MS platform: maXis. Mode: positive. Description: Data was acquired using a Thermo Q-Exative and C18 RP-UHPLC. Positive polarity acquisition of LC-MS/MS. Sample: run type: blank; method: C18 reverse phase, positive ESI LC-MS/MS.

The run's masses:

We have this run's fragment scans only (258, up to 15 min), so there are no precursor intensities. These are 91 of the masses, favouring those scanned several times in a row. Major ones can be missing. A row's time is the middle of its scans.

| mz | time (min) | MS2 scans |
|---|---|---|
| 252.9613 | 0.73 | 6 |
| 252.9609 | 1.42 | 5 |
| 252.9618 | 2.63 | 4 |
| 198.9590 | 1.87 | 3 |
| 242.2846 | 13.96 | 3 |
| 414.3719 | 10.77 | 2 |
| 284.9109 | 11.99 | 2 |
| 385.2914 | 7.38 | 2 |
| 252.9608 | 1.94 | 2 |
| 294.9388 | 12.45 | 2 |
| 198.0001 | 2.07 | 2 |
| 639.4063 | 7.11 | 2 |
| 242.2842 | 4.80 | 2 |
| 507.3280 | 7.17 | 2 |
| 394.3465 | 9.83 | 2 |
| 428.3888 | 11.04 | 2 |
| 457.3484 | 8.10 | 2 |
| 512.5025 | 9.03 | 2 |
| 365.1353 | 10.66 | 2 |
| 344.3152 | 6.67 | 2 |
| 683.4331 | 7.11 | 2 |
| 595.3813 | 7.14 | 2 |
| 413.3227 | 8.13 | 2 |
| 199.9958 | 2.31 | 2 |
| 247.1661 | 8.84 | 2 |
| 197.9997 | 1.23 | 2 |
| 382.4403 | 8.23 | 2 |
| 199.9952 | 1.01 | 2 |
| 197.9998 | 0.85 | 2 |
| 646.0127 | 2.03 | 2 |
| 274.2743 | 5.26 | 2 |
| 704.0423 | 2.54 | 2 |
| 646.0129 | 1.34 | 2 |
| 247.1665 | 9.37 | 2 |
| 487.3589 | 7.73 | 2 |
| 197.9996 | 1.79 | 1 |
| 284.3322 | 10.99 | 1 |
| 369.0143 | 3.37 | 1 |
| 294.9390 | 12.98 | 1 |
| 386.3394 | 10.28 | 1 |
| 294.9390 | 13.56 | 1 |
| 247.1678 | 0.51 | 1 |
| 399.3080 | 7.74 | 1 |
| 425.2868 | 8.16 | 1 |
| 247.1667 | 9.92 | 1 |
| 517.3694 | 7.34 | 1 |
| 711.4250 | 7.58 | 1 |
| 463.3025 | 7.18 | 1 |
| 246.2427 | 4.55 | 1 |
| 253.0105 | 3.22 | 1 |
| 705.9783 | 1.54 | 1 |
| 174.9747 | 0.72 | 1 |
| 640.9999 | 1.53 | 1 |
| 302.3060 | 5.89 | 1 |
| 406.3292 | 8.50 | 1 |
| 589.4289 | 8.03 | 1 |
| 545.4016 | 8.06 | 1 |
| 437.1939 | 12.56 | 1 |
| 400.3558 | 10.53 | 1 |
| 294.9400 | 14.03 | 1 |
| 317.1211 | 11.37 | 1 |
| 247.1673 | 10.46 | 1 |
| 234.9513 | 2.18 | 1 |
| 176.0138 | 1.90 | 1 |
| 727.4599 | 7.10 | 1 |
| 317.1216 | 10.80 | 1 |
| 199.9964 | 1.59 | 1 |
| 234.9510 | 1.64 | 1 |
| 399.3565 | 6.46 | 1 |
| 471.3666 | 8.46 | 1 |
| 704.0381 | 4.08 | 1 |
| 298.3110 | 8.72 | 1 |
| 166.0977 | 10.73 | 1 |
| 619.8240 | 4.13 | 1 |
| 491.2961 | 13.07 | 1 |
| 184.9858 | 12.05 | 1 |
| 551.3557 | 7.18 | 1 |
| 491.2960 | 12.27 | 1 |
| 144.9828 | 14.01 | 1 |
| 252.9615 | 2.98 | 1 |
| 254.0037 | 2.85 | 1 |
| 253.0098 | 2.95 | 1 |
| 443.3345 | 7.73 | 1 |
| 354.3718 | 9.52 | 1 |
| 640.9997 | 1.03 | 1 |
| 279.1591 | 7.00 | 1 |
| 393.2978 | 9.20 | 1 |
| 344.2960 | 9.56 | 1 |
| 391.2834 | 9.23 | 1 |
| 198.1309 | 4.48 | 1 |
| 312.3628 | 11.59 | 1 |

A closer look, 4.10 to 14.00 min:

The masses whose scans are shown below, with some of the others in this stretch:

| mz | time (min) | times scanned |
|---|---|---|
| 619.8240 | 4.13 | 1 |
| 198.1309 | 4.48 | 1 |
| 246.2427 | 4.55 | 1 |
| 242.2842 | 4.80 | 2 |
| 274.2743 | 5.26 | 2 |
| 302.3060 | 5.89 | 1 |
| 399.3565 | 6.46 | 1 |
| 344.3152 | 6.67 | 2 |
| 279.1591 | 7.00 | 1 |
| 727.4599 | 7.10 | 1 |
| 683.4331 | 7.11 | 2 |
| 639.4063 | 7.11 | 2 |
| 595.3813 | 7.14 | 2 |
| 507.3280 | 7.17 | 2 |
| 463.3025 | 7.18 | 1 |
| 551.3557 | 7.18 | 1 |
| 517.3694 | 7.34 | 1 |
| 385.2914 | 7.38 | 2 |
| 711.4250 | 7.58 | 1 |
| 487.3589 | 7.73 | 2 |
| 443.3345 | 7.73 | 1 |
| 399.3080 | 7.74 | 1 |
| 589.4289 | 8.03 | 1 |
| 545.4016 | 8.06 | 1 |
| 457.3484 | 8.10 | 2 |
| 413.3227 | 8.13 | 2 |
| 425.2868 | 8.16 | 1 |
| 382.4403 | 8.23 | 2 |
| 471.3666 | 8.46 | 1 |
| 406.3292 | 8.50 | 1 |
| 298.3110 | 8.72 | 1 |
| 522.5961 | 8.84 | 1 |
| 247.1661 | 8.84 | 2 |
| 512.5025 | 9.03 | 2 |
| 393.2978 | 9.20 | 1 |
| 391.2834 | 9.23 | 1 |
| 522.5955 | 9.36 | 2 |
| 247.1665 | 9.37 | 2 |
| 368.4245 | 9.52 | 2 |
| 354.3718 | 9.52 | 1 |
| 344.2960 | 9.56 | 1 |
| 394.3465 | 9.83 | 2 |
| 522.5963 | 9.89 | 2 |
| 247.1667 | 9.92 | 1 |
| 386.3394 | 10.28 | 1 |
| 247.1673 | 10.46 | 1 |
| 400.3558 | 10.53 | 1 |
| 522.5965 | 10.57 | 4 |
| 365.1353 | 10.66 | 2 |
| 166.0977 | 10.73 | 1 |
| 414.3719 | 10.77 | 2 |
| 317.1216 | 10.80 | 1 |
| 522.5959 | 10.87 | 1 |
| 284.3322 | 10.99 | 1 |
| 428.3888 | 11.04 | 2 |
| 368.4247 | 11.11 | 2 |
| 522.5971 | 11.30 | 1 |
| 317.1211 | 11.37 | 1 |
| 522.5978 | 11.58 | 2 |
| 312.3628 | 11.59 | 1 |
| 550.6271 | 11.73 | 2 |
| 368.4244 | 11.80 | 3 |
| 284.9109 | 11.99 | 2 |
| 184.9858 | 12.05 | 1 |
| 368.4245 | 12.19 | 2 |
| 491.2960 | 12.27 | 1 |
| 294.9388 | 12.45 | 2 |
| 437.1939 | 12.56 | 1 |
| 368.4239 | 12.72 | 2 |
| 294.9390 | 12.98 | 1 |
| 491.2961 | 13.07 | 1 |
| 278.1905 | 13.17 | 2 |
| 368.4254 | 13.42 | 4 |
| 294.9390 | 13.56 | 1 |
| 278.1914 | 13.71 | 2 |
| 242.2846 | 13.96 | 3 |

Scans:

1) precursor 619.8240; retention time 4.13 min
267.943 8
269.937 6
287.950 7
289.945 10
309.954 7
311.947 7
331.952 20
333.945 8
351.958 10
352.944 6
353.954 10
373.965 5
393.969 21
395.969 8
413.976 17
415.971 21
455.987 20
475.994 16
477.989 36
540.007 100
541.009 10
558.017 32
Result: Reads as inorganic or metal-containing ion. Confidence 0.80.

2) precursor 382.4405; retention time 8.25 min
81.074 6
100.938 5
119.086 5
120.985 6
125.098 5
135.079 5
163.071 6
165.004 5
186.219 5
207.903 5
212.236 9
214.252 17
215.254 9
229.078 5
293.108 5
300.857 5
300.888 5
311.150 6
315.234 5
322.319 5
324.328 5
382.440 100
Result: Ion formula probably C26H56N+.

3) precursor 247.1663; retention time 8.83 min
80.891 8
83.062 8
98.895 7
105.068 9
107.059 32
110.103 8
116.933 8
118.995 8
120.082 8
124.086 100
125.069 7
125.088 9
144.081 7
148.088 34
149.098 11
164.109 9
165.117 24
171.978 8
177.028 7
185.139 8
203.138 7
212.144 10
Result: Composition C12H19N6+; not identified further. A better scan would help confirm this. Confidence 0.95.

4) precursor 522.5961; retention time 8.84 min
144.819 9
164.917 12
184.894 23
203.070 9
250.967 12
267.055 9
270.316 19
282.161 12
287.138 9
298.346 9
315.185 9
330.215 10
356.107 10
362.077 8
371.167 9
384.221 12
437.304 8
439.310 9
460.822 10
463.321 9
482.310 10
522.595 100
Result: Ion formula probably C36H76N+.

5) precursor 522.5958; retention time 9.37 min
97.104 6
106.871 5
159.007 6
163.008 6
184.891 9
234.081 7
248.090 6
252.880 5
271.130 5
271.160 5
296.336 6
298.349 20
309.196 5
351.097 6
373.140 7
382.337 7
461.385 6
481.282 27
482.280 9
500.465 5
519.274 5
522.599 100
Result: Ion formula probably C36H76N+.

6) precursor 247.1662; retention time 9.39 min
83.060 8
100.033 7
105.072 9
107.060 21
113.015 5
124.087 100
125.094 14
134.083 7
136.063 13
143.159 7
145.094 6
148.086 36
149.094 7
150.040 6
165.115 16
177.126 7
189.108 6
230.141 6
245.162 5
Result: Ion formula probably C12H19N6+. Confidence 0.74.

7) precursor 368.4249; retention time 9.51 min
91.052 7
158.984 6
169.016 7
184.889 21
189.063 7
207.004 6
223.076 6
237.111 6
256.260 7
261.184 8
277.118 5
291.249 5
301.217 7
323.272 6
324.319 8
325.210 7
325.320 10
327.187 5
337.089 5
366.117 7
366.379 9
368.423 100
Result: Ion formula probably C25H54N+.

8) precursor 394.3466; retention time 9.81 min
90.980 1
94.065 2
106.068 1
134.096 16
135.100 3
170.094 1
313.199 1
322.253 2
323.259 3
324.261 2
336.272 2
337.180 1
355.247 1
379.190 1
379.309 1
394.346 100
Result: [M+H]+ of C28H43N; a weak lead is DODPA, CC(C)(C)CC(C)(C)c1ccc(Nc2ccc(C(C)(C)CC(C)(C)C)cc2)cc1 or something close to it. A better scan would help confirm this. Confidence 0.52.
Structure candidates for C28H43N [M+H]+, most likely first:
0.28 DODPA, CC(C)(C)CC(C)(C)c1ccc(Nc2ccc(C(C)(C)CC(C)(C)C)cc2)cc1
0.72 not listed

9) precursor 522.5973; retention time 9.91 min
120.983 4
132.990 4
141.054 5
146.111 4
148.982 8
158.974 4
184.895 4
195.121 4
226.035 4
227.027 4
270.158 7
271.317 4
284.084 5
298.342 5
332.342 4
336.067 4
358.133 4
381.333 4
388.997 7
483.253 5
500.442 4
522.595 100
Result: Ion formula probably C36H76N+.

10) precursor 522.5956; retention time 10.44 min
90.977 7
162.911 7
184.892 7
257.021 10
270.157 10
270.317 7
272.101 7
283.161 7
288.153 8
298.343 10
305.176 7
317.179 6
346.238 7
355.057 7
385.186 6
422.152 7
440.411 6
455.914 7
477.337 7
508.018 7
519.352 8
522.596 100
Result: Ion formula probably C36H76N+.

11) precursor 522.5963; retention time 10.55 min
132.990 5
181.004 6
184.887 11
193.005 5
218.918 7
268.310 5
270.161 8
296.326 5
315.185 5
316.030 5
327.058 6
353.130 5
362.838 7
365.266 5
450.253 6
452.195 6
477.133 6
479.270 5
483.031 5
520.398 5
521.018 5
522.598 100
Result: Ion formula probably C36H76N+. A better scan would help confirm this.

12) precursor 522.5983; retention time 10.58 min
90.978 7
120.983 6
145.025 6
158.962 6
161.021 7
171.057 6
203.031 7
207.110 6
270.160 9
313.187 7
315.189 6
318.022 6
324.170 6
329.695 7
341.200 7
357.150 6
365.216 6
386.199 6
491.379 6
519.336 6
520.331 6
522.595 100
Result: Ion formula probably C36H76N+. A better scan would help confirm this.

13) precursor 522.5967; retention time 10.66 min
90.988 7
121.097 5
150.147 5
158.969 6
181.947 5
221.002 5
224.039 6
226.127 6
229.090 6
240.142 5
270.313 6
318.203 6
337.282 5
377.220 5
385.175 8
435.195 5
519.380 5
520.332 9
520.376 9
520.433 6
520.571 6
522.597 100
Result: Ion formula probably C36H76N+.

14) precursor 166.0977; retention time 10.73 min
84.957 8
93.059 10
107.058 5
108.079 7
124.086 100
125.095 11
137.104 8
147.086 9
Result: Precursor loses C2H2O to 124.086. C8H12N3O+; most likely C8H11N3O as [M+H]+. No structure assigned. Confidence 0.71.
Structure candidates for C8H11N3O [M+H]+, most likely first:
0.09 CC(=O)Nc1nc(N)ccc1C (in silico)
0.03 CC(=O)Nc1cc(C)cc(N)n1 (in silico)
0.03 CC(=O)Nc1ccc(C)c(N)n1 (in silico)
0.85 not listed

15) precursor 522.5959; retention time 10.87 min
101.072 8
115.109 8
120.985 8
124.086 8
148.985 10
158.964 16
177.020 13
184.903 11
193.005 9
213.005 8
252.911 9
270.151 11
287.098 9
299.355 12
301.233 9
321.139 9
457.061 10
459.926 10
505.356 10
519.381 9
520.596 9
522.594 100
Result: Ion formula probably C36H76N+.

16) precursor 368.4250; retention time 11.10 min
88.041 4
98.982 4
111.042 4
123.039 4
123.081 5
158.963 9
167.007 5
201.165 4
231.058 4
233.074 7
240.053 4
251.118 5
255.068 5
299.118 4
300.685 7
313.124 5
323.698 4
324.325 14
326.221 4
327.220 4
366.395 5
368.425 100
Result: Ion formula probably C25H54N+.

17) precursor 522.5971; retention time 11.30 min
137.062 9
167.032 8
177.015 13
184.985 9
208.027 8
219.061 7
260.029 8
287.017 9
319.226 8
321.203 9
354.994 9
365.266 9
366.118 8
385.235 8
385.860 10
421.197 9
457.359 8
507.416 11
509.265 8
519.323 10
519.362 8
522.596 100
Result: Ion formula probably C36H76N+.

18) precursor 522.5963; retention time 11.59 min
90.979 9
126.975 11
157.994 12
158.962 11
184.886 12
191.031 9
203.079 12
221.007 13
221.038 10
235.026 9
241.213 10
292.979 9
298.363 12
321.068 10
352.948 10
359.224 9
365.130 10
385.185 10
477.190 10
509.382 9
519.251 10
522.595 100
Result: Ion formula probably C36H76N+.

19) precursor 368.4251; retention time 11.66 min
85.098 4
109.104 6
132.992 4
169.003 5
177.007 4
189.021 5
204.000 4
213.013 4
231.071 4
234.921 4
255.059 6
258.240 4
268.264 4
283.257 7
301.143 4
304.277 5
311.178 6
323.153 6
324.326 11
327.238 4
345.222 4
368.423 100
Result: Ion formula probably C25H54N+.

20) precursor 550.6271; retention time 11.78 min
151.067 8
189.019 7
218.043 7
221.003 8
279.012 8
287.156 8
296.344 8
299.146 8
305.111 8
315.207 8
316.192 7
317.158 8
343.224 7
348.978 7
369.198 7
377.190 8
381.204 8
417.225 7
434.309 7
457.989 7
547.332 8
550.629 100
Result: Ion formula probably C38H80N+.

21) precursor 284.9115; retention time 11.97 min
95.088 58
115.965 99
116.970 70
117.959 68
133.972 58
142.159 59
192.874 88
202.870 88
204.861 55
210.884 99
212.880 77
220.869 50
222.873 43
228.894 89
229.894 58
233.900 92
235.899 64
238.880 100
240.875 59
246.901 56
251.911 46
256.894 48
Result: Reads as inorganic or metal-containing ion. A better scan would help confirm this. Confidence 0.72.

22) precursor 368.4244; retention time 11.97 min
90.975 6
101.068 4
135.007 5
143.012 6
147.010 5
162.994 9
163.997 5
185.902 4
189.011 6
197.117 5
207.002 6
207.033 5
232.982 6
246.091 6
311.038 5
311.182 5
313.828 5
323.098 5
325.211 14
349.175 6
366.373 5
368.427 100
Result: Ion formula probably C25H54N+.

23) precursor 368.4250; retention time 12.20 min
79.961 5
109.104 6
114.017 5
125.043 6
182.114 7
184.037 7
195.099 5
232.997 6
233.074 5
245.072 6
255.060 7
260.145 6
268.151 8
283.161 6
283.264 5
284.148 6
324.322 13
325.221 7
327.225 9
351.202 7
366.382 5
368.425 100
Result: Ion formula probably C25H54N+.

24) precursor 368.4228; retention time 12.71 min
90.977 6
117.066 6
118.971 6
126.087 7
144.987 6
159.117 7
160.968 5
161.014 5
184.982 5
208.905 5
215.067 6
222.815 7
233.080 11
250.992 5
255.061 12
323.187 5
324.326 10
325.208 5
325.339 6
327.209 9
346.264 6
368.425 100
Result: Ion formula probably C25H54N+. A better scan would help confirm this.

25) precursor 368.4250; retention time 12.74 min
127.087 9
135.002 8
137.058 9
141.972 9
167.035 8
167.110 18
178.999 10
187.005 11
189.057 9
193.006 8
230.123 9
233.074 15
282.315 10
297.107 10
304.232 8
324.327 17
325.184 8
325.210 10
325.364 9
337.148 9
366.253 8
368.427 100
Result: Ion formula probably C25H54N+.

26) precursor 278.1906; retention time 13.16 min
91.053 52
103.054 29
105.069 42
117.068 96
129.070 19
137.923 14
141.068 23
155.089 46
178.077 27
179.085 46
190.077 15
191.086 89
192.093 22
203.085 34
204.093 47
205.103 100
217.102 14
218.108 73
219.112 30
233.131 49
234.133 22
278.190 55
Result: Precursor loses C2H7N to 233.131. Composition C20H24N+; not identified further. Confidence 1.00.

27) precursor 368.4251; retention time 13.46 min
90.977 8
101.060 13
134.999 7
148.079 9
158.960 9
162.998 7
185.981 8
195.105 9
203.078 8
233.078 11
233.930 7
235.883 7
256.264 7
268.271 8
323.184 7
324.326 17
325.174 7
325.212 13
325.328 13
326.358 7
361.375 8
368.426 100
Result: Ion formula probably C25H54N+.

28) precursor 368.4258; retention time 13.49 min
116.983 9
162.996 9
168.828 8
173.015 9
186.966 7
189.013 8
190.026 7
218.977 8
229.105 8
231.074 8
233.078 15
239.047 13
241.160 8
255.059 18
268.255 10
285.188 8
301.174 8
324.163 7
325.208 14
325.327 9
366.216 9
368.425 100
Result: Ion formula probably C25H54N+.

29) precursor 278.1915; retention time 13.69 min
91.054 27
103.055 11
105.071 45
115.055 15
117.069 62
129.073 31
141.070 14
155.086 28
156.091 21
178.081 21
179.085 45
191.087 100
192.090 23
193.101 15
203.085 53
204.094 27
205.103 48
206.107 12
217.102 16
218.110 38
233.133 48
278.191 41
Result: Precursor loses C2H7N to 233.133. Composition C20H24N+; not identified further. Confidence 1.00.

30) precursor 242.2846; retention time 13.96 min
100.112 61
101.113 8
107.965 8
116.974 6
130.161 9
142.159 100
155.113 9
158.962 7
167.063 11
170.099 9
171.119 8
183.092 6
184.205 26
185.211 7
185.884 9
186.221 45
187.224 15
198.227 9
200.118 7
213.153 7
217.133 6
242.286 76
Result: Precursor loses C4H8 to 186.221. Composition C16H36N+; not identified further. Confidence 0.98. Class: Organonitrogen compounds. A better scan would help confirm this.

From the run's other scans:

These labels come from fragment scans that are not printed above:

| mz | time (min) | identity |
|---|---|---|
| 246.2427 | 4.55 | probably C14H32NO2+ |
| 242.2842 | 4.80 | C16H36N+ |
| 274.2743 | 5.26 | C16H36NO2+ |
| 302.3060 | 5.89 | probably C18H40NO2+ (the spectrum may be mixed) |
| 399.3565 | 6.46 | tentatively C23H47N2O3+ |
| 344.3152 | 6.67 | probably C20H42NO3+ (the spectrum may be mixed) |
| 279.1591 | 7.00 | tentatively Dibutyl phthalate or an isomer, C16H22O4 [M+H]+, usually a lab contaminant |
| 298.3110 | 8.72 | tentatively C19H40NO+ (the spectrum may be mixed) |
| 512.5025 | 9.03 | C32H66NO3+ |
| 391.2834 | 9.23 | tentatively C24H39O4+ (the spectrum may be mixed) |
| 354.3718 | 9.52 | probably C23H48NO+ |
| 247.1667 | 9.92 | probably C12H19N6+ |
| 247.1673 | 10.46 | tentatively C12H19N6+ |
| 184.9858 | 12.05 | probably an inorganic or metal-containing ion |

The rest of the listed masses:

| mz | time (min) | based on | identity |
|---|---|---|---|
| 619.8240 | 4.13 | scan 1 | probably an inorganic or metal-containing ion |
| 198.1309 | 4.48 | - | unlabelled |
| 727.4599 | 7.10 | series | likely a PEG-type polymer or detergent, one of a series with steps of C2H4O |
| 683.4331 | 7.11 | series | likely a PEG-type polymer or detergent, one of a series with steps of C2H4O |
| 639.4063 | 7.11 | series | likely a PEG-type polymer or detergent, one of a series with steps of C2H4O |
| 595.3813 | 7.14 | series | likely a PEG-type polymer or detergent, one of a series with steps of C2H4O |
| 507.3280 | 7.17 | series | likely a PEG-type polymer or detergent, one of a series with steps of C2H4O |
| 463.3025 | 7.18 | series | likely a PEG-type polymer or detergent, one of a series with steps of C2H4O |
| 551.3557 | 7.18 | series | likely a PEG-type polymer or detergent, one of a series with steps of C2H4O |
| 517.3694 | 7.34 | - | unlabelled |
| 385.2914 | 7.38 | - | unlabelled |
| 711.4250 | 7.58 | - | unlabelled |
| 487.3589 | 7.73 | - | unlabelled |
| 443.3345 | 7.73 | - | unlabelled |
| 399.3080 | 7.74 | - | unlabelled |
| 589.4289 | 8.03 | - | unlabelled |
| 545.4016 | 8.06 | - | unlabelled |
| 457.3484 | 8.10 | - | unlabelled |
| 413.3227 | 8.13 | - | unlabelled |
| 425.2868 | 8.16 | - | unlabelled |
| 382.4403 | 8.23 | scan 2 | tentatively C26H56N+ |
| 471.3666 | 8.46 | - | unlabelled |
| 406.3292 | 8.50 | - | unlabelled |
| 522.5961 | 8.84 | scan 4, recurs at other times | tentatively C36H76N+ (perhaps background, or a peak's tail) |
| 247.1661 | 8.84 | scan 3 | probably C12H19N6+ |
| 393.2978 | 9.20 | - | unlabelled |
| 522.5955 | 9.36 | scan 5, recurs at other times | tentatively C36H76N+ (perhaps background, or a peak's tail) |
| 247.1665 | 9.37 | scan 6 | tentatively C12H19N6+ |
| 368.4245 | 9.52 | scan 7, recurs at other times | tentatively C25H54N+ (perhaps background, or a peak's tail) |
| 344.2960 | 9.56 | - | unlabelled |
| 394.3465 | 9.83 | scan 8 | tentatively DODPA or an isomer, C28H43N [M+H]+, usually a lab contaminant |
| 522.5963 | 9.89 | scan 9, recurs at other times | tentatively C36H76N+ (perhaps background, or a peak's tail) |
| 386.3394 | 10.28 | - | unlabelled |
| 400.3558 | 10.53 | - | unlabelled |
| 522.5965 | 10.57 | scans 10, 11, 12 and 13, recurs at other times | tentatively C36H76N+ (perhaps background, or a peak's tail) |
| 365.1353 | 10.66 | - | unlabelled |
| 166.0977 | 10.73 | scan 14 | probably C8H11N3O [M+H]+ |
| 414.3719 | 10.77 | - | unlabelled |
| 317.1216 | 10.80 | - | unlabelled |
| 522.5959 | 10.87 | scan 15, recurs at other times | tentatively C36H76N+ (perhaps background, or a peak's tail) |
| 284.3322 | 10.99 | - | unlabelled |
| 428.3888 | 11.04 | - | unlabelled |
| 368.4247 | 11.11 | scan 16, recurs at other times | tentatively C25H54N+ (perhaps background, or a peak's tail) |
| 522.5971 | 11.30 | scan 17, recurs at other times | tentatively C36H76N+ (perhaps background, or a peak's tail) |
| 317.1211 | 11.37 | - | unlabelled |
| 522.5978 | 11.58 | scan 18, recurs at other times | tentatively C36H76N+ (perhaps background, or a peak's tail) |
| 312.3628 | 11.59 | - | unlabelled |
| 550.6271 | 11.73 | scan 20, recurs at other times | tentatively C38H80N+ (perhaps background, or a peak's tail) |
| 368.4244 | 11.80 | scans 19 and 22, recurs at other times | tentatively C25H54N+ (perhaps background, or a peak's tail) |
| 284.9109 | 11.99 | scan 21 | probably an inorganic or metal-containing ion |
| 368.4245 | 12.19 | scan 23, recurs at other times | tentatively C25H54N+ (perhaps background, or a peak's tail) |
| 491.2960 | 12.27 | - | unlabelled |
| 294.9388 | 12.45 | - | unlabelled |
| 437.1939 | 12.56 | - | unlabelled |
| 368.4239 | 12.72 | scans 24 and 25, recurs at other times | tentatively C25H54N+ (perhaps background, or a peak's tail) |
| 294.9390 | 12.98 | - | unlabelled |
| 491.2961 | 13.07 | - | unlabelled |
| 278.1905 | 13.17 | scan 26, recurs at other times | C20H24N+ (perhaps background, or a peak's tail) |
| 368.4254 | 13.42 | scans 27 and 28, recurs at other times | tentatively C25H54N+ (perhaps background, or a peak's tail) |
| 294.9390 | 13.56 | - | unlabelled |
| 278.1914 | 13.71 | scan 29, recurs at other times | C20H24N+ (perhaps background, or a peak's tail) |
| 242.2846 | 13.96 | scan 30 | probably C16H36N+ |